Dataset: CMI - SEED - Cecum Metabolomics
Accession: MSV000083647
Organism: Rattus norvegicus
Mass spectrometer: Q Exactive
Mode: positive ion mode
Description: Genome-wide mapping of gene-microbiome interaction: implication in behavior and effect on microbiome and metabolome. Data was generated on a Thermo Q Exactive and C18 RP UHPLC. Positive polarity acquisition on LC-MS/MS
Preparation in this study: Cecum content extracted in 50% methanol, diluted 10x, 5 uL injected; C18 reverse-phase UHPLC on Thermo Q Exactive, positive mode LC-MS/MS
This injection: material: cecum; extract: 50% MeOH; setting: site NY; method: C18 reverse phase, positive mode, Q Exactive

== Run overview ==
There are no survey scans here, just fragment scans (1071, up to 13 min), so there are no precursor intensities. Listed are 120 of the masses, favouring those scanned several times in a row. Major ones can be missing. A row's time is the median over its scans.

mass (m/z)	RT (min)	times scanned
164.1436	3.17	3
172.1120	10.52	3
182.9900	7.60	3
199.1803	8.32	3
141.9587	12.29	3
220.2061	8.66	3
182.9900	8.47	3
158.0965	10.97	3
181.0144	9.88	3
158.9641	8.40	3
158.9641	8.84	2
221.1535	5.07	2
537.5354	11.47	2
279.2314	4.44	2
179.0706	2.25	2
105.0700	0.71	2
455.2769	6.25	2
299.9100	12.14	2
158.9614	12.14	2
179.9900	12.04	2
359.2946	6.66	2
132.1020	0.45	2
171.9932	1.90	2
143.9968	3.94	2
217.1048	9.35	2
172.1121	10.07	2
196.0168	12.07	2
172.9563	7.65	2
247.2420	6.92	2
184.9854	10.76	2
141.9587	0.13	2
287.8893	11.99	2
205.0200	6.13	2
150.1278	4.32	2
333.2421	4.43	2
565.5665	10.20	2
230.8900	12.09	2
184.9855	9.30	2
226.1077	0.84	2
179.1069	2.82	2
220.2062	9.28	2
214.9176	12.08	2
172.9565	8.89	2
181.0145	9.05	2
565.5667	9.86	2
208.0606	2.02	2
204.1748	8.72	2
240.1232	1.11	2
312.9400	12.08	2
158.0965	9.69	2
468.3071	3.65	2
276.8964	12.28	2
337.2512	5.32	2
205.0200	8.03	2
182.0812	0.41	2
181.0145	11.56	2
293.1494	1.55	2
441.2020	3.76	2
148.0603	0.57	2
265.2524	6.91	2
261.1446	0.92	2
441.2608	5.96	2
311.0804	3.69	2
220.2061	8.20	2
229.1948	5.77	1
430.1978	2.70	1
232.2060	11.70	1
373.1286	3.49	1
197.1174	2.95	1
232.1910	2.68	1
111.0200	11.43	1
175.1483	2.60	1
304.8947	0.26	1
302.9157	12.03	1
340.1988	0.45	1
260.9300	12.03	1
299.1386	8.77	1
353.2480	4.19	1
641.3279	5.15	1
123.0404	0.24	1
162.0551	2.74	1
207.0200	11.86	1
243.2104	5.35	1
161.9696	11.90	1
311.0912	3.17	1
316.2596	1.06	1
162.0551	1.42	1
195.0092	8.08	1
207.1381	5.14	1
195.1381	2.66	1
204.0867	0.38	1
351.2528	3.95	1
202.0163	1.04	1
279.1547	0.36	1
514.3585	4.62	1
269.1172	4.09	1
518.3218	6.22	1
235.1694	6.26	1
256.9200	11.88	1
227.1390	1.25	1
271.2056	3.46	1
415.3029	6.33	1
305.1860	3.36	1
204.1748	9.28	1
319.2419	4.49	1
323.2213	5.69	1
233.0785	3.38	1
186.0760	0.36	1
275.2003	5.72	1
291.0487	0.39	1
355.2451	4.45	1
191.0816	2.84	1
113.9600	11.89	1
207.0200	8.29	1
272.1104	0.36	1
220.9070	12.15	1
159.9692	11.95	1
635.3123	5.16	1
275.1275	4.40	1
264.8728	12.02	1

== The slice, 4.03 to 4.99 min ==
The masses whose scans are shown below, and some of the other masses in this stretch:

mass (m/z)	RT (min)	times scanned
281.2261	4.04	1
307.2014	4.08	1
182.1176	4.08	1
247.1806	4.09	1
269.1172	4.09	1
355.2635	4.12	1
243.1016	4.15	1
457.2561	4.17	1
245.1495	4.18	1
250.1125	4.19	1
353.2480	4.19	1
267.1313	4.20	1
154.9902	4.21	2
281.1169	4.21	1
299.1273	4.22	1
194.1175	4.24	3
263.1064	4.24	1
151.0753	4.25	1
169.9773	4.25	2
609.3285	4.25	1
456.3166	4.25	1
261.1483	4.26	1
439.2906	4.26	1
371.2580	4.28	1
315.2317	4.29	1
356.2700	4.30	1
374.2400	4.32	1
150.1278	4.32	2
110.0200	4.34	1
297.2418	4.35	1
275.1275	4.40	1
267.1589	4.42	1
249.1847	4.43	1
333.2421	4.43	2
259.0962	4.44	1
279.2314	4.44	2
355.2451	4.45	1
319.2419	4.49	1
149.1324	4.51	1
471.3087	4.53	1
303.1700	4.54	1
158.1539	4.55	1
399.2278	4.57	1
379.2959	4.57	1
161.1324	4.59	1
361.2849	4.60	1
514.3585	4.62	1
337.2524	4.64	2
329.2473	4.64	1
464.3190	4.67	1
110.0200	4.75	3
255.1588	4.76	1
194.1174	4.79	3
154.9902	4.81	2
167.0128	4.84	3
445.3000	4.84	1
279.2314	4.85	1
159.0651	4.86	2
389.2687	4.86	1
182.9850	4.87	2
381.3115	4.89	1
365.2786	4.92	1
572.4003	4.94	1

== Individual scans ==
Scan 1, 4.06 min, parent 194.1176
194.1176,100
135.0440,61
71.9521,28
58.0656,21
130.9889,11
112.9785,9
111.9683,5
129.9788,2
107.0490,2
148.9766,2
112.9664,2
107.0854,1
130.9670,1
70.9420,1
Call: Ion C11H16NO2+, likely [M]+ of C11H16NO2; structure open.
Structure candidates for C11H16NO2 [M]+, most likely first:
- 0.48 (4-carboxyphenyl)methyl-trimethylazanium, C[N+](C)(C)Cc1ccc(C(=O)O)cc1
- 0.03 (3-carboxyphenyl)methyl-trimethylazanium, C[N+](C)(C)Cc1cccc(C(=O)O)c1
- 0.49 none of these
Fragment ions:
- m/z 194.1176 C11H16NO2+ precursor
- m/z 135.0440 C8H7O2+ loss of C3H9N
- m/z 58.0656 C3H8N+

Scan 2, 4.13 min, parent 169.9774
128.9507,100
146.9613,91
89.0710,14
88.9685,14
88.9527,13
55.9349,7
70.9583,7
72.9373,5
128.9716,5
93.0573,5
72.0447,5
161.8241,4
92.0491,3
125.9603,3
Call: Likely inorganic or metal-containing ion.

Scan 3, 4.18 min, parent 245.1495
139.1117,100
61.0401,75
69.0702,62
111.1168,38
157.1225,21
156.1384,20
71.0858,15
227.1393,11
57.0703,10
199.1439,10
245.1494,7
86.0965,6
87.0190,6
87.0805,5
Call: Tentatively 2-(carbamoylcarbamoyl)-2-ethyl-3-methylhexanoic acid, CCCC(C)C(CC)(C(=O)O)C(=O)NC(N)=O (C11H20N2O4, [M+H]+).
Structure candidates for C11H20N2O4 [M+H]+, most likely first:
- 0.67 2-(carbamoylcarbamoyl)-2-ethyl-3-methylhexanoic acid, CCCC(C)C(CC)(C(=O)O)C(=O)NC(N)=O
- 0.33 none of these
Fragment ions:
- m/z 245.1494 C11H21N2O4+ precursor
- m/z 227.1393 C11H19N2O3+ loss of H2O
- m/z 199.1439 C10H19N2O2+ loss of CH2O2
- m/z 157.1225 C9H17O2+ loss of C2H4N2O2
- m/z 156.1384 C9H18NO+ loss of C2H3NO3
- m/z 139.1117 C9H15O+
- m/z 111.1168 C8H15+
- m/z 87.0805 C5H11O+
- m/z 87.0190 C2H3N2O2+
- m/z 86.0965 C5H12N+
- m/z 71.0858 C5H11+
- m/z 69.0702 C5H9+
- m/z 57.0703 C4H9+

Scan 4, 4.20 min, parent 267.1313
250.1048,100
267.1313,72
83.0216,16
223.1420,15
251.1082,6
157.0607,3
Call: Appears at about the same time as scan 3, and the two masses fit one molecule, C11H20N2O4, as [M+H]+ there and [M+Na]+ here. So this ion is probably C11H20N2NaO4+.
Structure candidates for C11H20N2O4 [M+Na]+, most likely first:
- 0.25 2-(carbamoylcarbamoyl)-2-ethyl-3-methylhexanoic acid, CCCC(C)C(CC)(C(=O)O)C(=O)NC(N)=O
- 0.75 none of these
Fragment ions:
- m/z 267.1313 C11H20N2NaO4+ precursor
- m/z 250.1048 C11H17NNaO4+ loss of NH3
- m/z 223.1420 C10H20N2NaO2+ loss of CO2

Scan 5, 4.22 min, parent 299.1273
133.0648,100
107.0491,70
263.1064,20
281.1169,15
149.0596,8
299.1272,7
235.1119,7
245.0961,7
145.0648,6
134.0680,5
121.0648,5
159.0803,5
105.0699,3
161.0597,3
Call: Level 2: Enterolactone | C18H18O4 | [M+H]+ | O=C1OCC(Cc2cccc(O)c2)C1Cc1cccc(O)c1.
Fragment ions:
- m/z 299.1272 C18H19O4+ precursor
- m/z 281.1169 C18H17O3+ loss of H2O
- m/z 263.1064 C18H15O2+ loss of 2 H2O
- m/z 245.0961 C18H13O+ loss of 3 H2O
- m/z 235.1119 C17H15O+ loss of CH2O2 + H2O
- m/z 161.0597 C10H9O2+
- m/z 159.0803 C11H11O+
- m/z 149.0596 C9H9O2+
- m/z 145.0648 C10H9O+
- m/z 133.0648 C9H9O+
- m/z 121.0648 C8H9O+
- m/z 107.0491 C7H7O+ (piece *Cc1cccc(O)c1)
- m/z 105.0699 C8H9+

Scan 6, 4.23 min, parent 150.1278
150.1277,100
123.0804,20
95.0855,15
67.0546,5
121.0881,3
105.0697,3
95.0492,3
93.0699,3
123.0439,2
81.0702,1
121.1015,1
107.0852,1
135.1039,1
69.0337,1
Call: The ion is C10H16N+. May be an in-source fragment.
Fragment ions:
- m/z 150.1277 C10H16N+ precursor
- m/z 121.0881 C8H11N+•
- m/z 105.0697 C8H9+ loss of C2H7N
- m/z 95.0855 C7H11+ loss of C3H5N
- m/z 93.0699 C7H9+ loss of C3H7N
- m/z 81.0702 C6H9+ loss of C4H7N
- m/z 67.0546 C5H7+ loss of C5H9N

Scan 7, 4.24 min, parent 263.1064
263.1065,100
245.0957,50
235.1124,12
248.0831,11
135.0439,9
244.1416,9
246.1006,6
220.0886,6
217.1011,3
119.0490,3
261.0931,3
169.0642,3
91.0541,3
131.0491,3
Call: Comes out with scan 5, and the two masses fit one molecule, C18H18O4, as [M+H]+ there and [M+H-2H2O]+ here. The ion is then C18H15O2+.
Fragment ions:
- m/z 263.1065 C18H15O2+ precursor
- m/z 248.0831 C17H12O2+•
- m/z 245.0957 C18H13O+ loss of H2O
- m/z 235.1124 C17H15O+ loss of CO
- m/z 220.0886 C16H12O+•
- m/z 217.1011 C17H13+ loss of CH2O2
- m/z 169.0642 C12H9O+ loss of C6H6O
- m/z 135.0439 C8H7O2+
- m/z 131.0491 C9H7O+
- m/z 119.0490 C8H7O+
- m/z 91.0541 C7H7+

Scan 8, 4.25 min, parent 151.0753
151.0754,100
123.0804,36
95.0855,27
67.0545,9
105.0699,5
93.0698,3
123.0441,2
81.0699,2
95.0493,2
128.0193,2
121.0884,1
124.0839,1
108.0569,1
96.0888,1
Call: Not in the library, but it fragments like 4-Methylcatechol (Cc1ccc(O)c(O)c1) offset by +26.0157 = +C2H2. That gives C9H10O2 ([M+H]+). Suggests C2H2 more (two carbons and a double bond). Treat the relationship as a lead only.
Fragment ions:
- m/z 151.0754 C9H11O2+ precursor
- m/z 123.0804 C8H11O+ loss of CO
- m/z 105.0699 C8H9+ loss of CH2O2
- m/z 95.0855 C7H11+ loss of C2O2
- m/z 95.0493 C6H7O+ loss of C3H4O
- m/z 93.0698 C7H9+ loss of C2H2O2
- m/z 81.0699 C6H9+ loss of C3H2O2
- m/z 67.0545 C5H7+ loss of C4H4O2

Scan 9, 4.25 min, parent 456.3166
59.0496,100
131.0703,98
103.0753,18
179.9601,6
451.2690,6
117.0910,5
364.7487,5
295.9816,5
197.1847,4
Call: Ion C21H46NO9+, likely [M+NH4]+ of C21H42O9; structure open.
Structure candidates for C21H42O9 [M+NH4]+, most likely first:
- 0.15 CC(O)COC(C)COC(C)COC(C)COC(C)COC(C)COC(C)C(=O)O (in silico)
- 0.05 CC(O)COC(C)COC(C)COC(C)COC(C)COC(C)COCCC(=O)O
- 0.80 none of these
Fragment ions:
- m/z 131.0703 C6H11O3+
- m/z 117.0910 C6H13O2+
- m/z 103.0753 C5H11O2+
- m/z 59.0496 C3H7O+

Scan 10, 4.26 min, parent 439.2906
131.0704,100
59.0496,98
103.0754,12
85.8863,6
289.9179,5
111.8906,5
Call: Appears at about the same time as scan 9, and together they fit one molecule, C21H42O9, as [M+NH4]+ there and [M+H]+ here. So this ion is probably C21H43O9+.
Structure candidates for C21H42O9 [M+H]+, most likely first:
- 0.17 CC(O)COC(C)COC(C)COC(C)COC(C)COC(C)COC(C)C(=O)O (in silico)
- 0.08 CC(O)COC(C)COC(C)COC(C)COC(C)COC(C)COCCC(=O)O
- 0.75 none of these
Fragment ions:
- m/z 131.0704 C6H11O3+
- m/z 103.0754 C5H11O2+
- m/z 59.0496 C3H7O+

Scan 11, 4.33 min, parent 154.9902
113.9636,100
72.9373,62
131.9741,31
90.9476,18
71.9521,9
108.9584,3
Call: Likely inorganic or metal-containing ion.

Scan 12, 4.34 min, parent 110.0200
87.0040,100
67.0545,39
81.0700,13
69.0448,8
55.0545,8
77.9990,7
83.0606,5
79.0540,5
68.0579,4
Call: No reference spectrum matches. Formula: undetermined.

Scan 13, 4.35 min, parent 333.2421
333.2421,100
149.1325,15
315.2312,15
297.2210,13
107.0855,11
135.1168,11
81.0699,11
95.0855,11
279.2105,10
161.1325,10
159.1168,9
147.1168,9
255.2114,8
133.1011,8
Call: Formula C21H32O3, ion [M+H]+. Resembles Alfaxalone (CC(=O)C1CCC2C3CCC4CC(O)CCC4(C)C3C(=O)CC12C) but not peak for peak; possibly an isomer.
Fragment ions:
- m/z 333.2421 C21H33O3+ precursor
- m/z 315.2312 C21H31O2+ loss of H2O
- m/z 297.2210 C21H29O+ loss of 2 H2O
- m/z 279.2105 C21H27+ loss of 3 H2O
- m/z 255.2114 C19H27+ loss of C2H6O3
- m/z 159.1168 C12H15+
- m/z 149.1325 C11H17+
- m/z 147.1168 C11H15+
- m/z 135.1168 C10H15+
- m/z 133.1011 C10H13+
- m/z 107.0855 C8H11+
- m/z 95.0855 C7H11+
- m/z 81.0699 C6H9+

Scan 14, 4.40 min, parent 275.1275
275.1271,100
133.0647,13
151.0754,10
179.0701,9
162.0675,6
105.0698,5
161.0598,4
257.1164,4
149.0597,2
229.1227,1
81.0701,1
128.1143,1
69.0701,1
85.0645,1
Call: The ion is C16H19O4+.
Fragment ions:
- m/z 275.1271 C16H19O4+ precursor
- m/z 257.1164 C16H17O3+ loss of H2O
- m/z 229.1227 C15H17O2+ loss of CH2O2
- m/z 179.0701 C10H11O3+ loss of C6H8O
- m/z 162.0675 C10H10O2+•
- m/z 161.0598 C10H9O2+
- m/z 151.0754 C9H11O2+
- m/z 149.0597 C9H9O2+
- m/z 133.0647 C9H9O+
- m/z 105.0698 C8H9+
- m/z 85.0645 C5H9O+
- m/z 81.0701 C6H9+
- m/z 69.0701 C5H9+

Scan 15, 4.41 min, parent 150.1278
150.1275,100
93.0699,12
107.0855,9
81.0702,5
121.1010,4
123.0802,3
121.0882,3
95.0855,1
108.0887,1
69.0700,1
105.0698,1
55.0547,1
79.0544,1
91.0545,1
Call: The ion is C10H16N+.
Fragment ions:
- m/z 150.1275 C10H16N+ precursor
- m/z 121.1010 C9H13+ loss of CH3N
- m/z 121.0882 C8H11N+•
- m/z 107.0855 C8H11+ loss of C2H5N
- m/z 105.0698 C8H9+ loss of C2H7N
- m/z 95.0855 C7H11+ loss of C3H5N
- m/z 93.0699 C7H9+ loss of C3H7N
- m/z 91.0545 C7H7+ loss of C3H9N
- m/z 81.0702 C6H9+ loss of C4H7N
- m/z 79.0544 C6H7+ loss of C4H9N
- m/z 69.0700 C5H9+ loss of C5H7N
- m/z 55.0547 C4H7+ loss of C6H9N

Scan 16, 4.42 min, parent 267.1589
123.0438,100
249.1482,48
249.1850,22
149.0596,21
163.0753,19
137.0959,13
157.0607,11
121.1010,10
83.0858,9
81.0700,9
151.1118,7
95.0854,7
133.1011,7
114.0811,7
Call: The ion is C15H23O4+.
Fragment ions:
- m/z 249.1482 C15H21O3+ loss of H2O
- m/z 163.0753 C10H11O2+
- m/z 151.1118 C10H15O+
- m/z 149.0596 C9H9O2+
- m/z 137.0959 C9H13O+
- m/z 133.1011 C10H13+
- m/z 123.0438 C7H7O2+
- m/z 121.1010 C9H13+
- m/z 95.0854 C7H11+
- m/z 83.0858 C6H11+
- m/z 81.0700 C6H9+

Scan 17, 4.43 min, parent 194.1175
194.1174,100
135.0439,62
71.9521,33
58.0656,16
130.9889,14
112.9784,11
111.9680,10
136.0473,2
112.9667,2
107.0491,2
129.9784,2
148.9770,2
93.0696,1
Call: Ion C11H16NO2+, likely [M]+ of C11H16NO2; structure open.
Structure candidates for C11H16NO2 [M]+, most likely first:
- 0.48 (4-carboxyphenyl)methyl-trimethylazanium, C[N+](C)(C)Cc1ccc(C(=O)O)cc1
- 0.03 (3-carboxyphenyl)methyl-trimethylazanium, C[N+](C)(C)Cc1cccc(C(=O)O)c1
- 0.49 none of these
Fragment ions:
- m/z 194.1174 C11H16NO2+ precursor
- m/z 135.0439 C8H7O2+ loss of C3H9N
- m/z 58.0656 C3H8N+

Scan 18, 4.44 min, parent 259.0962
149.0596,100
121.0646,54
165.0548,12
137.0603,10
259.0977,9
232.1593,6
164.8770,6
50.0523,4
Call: The ion is C15H15O4+.
Fragment ions:
- m/z 259.0977 C15H15O4+ precursor
- m/z 165.0548 C9H9O3+ loss of C6H6O
- m/z 149.0596 C9H9O2+
- m/z 137.0603 C8H9O2+
- m/z 121.0646 C8H9O+

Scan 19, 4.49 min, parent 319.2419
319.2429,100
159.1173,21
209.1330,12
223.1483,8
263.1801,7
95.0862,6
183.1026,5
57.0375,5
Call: Ion formula probably C24H31+.
Fragment ions:
- m/z 319.2429 C24H31+ precursor
- m/z 263.1801 C20H23+ loss of C4H8
- m/z 223.1483 C17H19+ loss of C7H12
- m/z 209.1330 C16H17+
- m/z 159.1173 C12H15+
- m/z 95.0862 C7H11+

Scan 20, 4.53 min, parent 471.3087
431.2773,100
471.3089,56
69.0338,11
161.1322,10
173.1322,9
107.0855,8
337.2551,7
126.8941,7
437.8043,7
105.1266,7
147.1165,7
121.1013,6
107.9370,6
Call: Ion formula probably C29H43O5+. A better scan would help confirm this.

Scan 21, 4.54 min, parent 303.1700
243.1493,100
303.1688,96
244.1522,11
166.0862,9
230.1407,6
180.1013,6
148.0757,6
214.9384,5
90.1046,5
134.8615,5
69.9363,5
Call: Tentatively CCC1=C(C)C(=O)NC1=Cc1[nH]c(C)c(CCC(=O)O)c1C or a related isomer (C17H22N2O3, [M+H]+).
Structure candidates for C17H22N2O3 [M+H]+, most likely first:
- 0.29 CCC1=C(C)C(=O)NC1=Cc1[nH]c(C)c(CCC(=O)O)c1C
- 0.05 CCC1=C(CC)C(=Cc2[nH]cc(CCC(=O)O)c2C)NC1=O
- 0.04 CCC1=C(C)C(=O)NC1=Cc1cc(C)c(CCCC(=O)O)[nH]1
- 0.62 none of these
Fragment ions:
- m/z 303.1688 C17H23N2O3+ precursor
- m/z 243.1493 C15H19N2O+ loss of C2H4O2
- m/z 180.1013 C10H14NO2+
- m/z 166.0862 C9H12NO2+
- m/z 148.0757 C9H10NO+

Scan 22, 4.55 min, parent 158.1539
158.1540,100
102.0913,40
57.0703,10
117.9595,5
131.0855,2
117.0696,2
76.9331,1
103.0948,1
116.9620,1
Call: Ion C9H20NO+, likely [M+H]+ of C9H19NO; structure open. A better scan would help confirm this.
Fragment ions:
- m/z 158.1540 C9H20NO+ precursor
- m/z 102.0913 C5H12NO+ loss of C4H8
- m/z 57.0703 C4H9+

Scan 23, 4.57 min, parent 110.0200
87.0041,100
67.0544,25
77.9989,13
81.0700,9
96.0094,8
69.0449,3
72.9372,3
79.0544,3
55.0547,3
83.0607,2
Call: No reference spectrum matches. Formula: undetermined.

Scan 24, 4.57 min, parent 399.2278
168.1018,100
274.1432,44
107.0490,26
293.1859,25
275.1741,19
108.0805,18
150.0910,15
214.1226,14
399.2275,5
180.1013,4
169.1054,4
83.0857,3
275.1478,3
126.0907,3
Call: Ion C23H31N2O4+, likely [M+H]+ of C23H30N2O4; structure open.
Fragment ions:
- m/z 399.2275 C23H31N2O4+ precursor
- m/z 293.1859 C16H25N2O3+
- m/z 274.1432 C16H20NO3+
- m/z 214.1226 C14H16NO+
- m/z 180.1013 C10H14NO2+
- m/z 168.1018 C9H14NO2+
- m/z 150.0910 C9H12NO+
- m/z 108.0805 C7H10N+
- m/z 107.0490 C7H7O+

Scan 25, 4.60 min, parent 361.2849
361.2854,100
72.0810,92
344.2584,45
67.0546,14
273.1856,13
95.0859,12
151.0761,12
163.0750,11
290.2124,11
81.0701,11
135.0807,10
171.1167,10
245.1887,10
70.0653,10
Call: The ion is C22H37N2O2+.
Fragment ions:
- m/z 361.2854 C22H37N2O2+ precursor
- m/z 344.2584 C22H34NO2+ loss of NH3
- m/z 290.2124 C18H28NO2+ loss of C4H9N
- m/z 273.1856 C18H25O2+ loss of C4H12N2
- m/z 171.1167 C13H15+
- m/z 163.0750 C10H11O2+
- m/z 151.0761 C9H11O2+
- m/z 135.0807 C9H11O+
- m/z 95.0859 C7H11+
- m/z 81.0701 C6H9+
- m/z 72.0810 C4H10N+
- m/z 70.0653 C4H8N+
- m/z 67.0546 C5H7+

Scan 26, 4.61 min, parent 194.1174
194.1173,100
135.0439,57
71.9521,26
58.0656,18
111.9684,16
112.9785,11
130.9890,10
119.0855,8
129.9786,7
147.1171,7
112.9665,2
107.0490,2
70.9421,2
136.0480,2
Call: Ion C11H16NO2+, likely [M]+ of C11H16NO2; structure open.
Structure candidates for C11H16NO2 [M]+, most likely first:
- 0.48 (4-carboxyphenyl)methyl-trimethylazanium, C[N+](C)(C)Cc1ccc(C(=O)O)cc1
- 0.03 (3-carboxyphenyl)methyl-trimethylazanium, C[N+](C)(C)Cc1cccc(C(=O)O)c1
- 0.49 none of these
Fragment ions:
- m/z 194.1173 C11H16NO2+ precursor
- m/z 135.0439 C8H7O2+ loss of C3H9N
- m/z 119.0855 C9H11+ loss of C2H5NO2
- m/z 58.0656 C3H8N+

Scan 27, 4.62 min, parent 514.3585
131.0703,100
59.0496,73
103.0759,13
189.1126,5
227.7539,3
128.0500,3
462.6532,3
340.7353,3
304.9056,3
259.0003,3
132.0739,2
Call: Ion C24H52NO10+, likely [M+NH4]+ of C24H48O10; structure open.
Structure candidates for C24H48O10 [M+NH4]+, most likely first:
- 0.16 CC(O)COC(C)COC(C)COC(C)COC(C)COC(C)COC(C)COC(C)C(=O)O (in silico)
- 0.08 CC(O)COC(C)COC(C)COC(C)C(=O)OC(C)COC(C)COC(C)COC(C)CO
- 0.04 CC(O)COC(C)COC(C)COC(C)COC(C)COC(C)COC(C)COCCC(=O)O
- 0.72 none of these
Fragment ions:
- m/z 189.1126 C9H17O4+
- m/z 131.0703 C6H11O3+
- m/z 103.0759 C5H11O2+
- m/z 59.0496 C3H7O+

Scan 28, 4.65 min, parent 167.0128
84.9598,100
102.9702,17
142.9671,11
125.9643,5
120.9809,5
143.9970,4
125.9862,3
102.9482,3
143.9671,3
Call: Likely inorganic or metal-containing ion.

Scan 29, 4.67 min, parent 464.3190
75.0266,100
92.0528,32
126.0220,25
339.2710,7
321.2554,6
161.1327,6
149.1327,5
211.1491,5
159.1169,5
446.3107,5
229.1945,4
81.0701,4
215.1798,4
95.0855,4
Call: Ion formula probably C27H46NO3S+.
Structure candidates, most likely first:
- 0.11 CSCCNC(=O)CCC(C)C1CCC2C3C(O)CC4CC(=O)CCC4(C)C3CCC12C as [M+H]+ (in silico)
- 0.04 CSCCNC(=O)CCC(C)C1CCC2C3C(O)C(O)C4CC(O)CCC4(C)C3CCC12C as [M+H-H2O]+
- 0.85 none of these
Fragment ions:
- m/z 446.3107 C27H44NO2S+ loss of H2O
- m/z 339.2710 C21H39OS+
- m/z 229.1945 C17H25+
- m/z 211.1491 C16H19+
- m/z 161.1327 C12H17+
- m/z 159.1169 C12H15+
- m/z 149.1327 C11H17+
- m/z 126.0220 C2H8NO3S+
- m/z 92.0528 C3H10NS+
- m/z 75.0266 C3H7S+

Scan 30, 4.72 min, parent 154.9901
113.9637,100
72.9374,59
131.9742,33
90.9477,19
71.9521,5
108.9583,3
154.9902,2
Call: Likely inorganic or metal-containing ion.

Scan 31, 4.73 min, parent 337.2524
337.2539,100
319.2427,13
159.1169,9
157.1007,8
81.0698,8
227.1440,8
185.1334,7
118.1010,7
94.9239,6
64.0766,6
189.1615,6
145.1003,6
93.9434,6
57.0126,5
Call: Ion formula probably C24H33O+.
Structure candidates for C24H32O [M+H]+, most likely first:
- 0.04 C=CC=C(C)C=CC=C(C)C=CC1=C(C)CCC(=CC(C)=O)C1(C)C
- 0.03 C=C1C=C2C(C)=CC3C4CCC(C(C)=O)C4(C)CCC3C2(C)C2CC12
- 0.03 CC12CCC(=C3C=CC=C3)C=C1CCC1C2CCC2(C)C(O)CCC12
- 0.90 none of these
Fragment ions:
- m/z 337.2539 C24H33O+ precursor
- m/z 319.2427 C24H31+ loss of H2O
- m/z 227.1440 C16H19O+
- m/z 185.1334 C14H17+
- m/z 159.1169 C12H15+
- m/z 157.1007 C12H13+
- m/z 145.1003 C11H13+
- m/z 81.0698 C6H9+

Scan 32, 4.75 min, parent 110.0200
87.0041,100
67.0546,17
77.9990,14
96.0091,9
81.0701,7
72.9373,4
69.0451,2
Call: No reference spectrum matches. Formula: undetermined.

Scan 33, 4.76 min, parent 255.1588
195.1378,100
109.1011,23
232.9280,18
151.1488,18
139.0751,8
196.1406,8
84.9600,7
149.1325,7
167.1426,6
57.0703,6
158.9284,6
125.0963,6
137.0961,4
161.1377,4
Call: Ion C14H23O4+, likely [M+H]+ of C14H22O4; structure open.
Fragment ions:
- m/z 195.1378 C12H19O2+ loss of C2H4O2
- m/z 167.1426 C11H19O+ loss of C3H4O3
- m/z 151.1488 C11H19+
- m/z 149.1325 C11H17+
- m/z 139.0751 C8H11O2+
- m/z 137.0961 C9H13O+
- m/z 125.0963 C8H13O+
- m/z 109.1011 C8H13+
- m/z 57.0703 C4H9+

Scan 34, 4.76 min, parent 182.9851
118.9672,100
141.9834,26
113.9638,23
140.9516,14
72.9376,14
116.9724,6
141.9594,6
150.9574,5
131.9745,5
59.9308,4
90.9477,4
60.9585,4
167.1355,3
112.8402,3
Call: Likely inorganic or metal-containing ion.

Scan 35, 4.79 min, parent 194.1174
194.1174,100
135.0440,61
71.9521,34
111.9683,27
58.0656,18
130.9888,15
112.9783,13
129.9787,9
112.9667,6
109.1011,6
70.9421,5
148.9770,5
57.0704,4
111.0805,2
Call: Ion C11H16NO2+, likely [M]+ of C11H16NO2; structure open.

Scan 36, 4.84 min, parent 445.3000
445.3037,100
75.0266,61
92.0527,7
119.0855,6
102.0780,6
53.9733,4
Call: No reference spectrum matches. Ranked ion formulas (unconfirmed): C25H41N4OS+ 0.13. Small ions: 119.0855 C9H11+.

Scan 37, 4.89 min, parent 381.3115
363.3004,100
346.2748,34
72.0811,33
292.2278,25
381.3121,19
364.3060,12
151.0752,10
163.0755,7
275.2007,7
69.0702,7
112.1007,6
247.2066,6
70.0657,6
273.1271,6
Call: Ion C22H41N2O3+, likely [M+H]+ of C22H40N2O3; structure open.
Fragment ions:
- m/z 381.3121 C22H41N2O3+ precursor
- m/z 363.3004 C22H39N2O2+ loss of H2O
- m/z 346.2748 C22H36NO2+ loss of H2O + NH3
- m/z 292.2278 C18H30NO2+ loss of C4H11NO
- m/z 247.2066 C17H27O+
- m/z 163.0755 C10H11O2+
- m/z 151.0752 C9H11O2+
- m/z 72.0811 C4H10N+
- m/z 70.0657 C4H8N+
- m/z 69.0702 C5H9+

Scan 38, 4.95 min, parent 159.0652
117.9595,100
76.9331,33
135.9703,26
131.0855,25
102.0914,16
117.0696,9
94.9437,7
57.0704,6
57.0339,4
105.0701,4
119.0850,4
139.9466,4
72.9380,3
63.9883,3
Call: Likely inorganic or metal-containing ion. A better scan would help confirm this.

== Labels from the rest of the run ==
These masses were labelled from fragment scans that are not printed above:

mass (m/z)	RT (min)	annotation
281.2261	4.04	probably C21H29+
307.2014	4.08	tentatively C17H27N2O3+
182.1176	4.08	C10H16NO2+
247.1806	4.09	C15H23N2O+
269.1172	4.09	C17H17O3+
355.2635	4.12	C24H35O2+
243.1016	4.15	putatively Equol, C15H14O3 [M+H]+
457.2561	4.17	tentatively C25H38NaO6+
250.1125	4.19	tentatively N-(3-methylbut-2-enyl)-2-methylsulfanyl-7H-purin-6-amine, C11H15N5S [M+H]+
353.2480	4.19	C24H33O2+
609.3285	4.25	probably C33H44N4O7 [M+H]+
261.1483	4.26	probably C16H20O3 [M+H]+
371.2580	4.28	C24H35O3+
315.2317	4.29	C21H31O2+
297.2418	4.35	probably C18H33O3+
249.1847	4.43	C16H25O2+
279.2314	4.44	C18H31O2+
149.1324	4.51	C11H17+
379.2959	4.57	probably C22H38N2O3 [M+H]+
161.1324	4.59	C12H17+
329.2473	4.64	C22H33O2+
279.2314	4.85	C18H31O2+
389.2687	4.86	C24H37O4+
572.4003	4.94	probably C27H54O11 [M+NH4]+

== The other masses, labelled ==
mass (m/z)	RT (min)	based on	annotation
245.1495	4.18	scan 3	tentatively 2-(carbamoylcarbamoyl)-2-ethyl-3-methylhexanoic acid, C11H20N2O4 [M+H]+
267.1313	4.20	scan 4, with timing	probably [M+Na]+ of the molecule that gives 245.1495 (C11H20N2O4)
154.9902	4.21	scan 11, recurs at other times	probably an inorganic or metal-containing ion (perhaps background, or a peak's tail)
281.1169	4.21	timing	probably [M+H-H2O]+ of the molecule that gives 299.1273 (putatively Enterolactone)
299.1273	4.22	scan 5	putatively Enterolactone, C18H18O4 [M+H]+
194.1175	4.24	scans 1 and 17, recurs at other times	probably C11H16NO2 [M]+ (perhaps background, or a peak's tail)
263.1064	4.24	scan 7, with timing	probably [M+H-2H2O]+ of the molecule that gives 299.1273 (putatively Enterolactone)
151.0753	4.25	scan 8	probably C9H10O2 [M+H]+
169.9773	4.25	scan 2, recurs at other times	probably an inorganic or metal-containing ion (perhaps background, or a peak's tail)
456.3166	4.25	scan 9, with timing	probably [M+NH4]+ of the molecule that gives 439.2906 (C21H42O9)
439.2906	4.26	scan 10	probably C21H42O9 [M+H]+
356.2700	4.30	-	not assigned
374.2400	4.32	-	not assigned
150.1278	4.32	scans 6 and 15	C10H16N+
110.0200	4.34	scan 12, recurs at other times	not assigned (perhaps background, or a peak's tail)
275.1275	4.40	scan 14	C16H19O4+
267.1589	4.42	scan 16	C15H23O4+
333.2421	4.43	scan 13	tentatively Alfaxalone or an isomer, C21H32O3 [M+H]+
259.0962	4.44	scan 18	C15H15O4+
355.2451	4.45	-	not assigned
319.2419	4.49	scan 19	tentatively C24H31+
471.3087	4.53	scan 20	tentatively C29H43O5+
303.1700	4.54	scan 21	tentatively CCC1=C(C)C(=O)NC1=Cc1[nH]c(C)c(CCC(=O)O)c1C or an isomer, C17H22N2O3 [M+H]+
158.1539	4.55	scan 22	probably C9H19NO [M+H]+
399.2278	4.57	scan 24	probably C23H30N2O4 [M+H]+
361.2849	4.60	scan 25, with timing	probably [M+H-H2O]+ of the molecule that gives 379.2959 (C22H38N2O3)
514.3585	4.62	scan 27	probably C24H48O10 [M+NH4]+
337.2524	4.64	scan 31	tentatively C24H33O+
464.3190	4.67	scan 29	tentatively C27H46NO3S+
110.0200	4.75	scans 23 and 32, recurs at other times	not assigned (perhaps background, or a peak's tail)
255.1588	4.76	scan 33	probably C14H22O4 [M+H]+
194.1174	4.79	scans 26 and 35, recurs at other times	probably C11H16NO2 [M]+ (perhaps background, or a peak's tail)
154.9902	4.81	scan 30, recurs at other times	probably an inorganic or metal-containing ion (perhaps background, or a peak's tail)
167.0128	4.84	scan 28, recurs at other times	probably an inorganic or metal-containing ion (perhaps background, or a peak's tail)
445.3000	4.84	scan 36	not assigned
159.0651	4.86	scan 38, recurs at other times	probably an inorganic or metal-containing ion (perhaps background, or a peak's tail)
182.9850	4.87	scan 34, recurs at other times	probably an inorganic or metal-containing ion (perhaps background, or a peak's tail)
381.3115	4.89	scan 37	probably C22H40N2O3 [M+H]+
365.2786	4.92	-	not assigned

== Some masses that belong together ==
- At 4.18 min, 2 masses probably come from one molecule, tentatively 2-(carbamoylcarbamoyl)-2-ethyl-3-methylhexanoic acid (C11H20N2O4): 245.1495 [M+H]+ and 267.1313 [M+Na]+.
- At 4.22 min, 3 masses probably come from one molecule, putatively Enterolactone (C18H18O4): 299.1273 [M+H]+, 281.1169 [M+H-H2O]+ and 263.1064 [M+H-2H2O]+.
- At 4.26 min, 2 masses probably come from one molecule, C21H42O9: 439.2906 [M+H]+ and 456.3166 [M+NH4]+.
- At 4.57 min, 2 masses probably come from one molecule, C22H38N2O3: 379.2959 [M+H]+ and 361.2849 [M+H-H2O]+.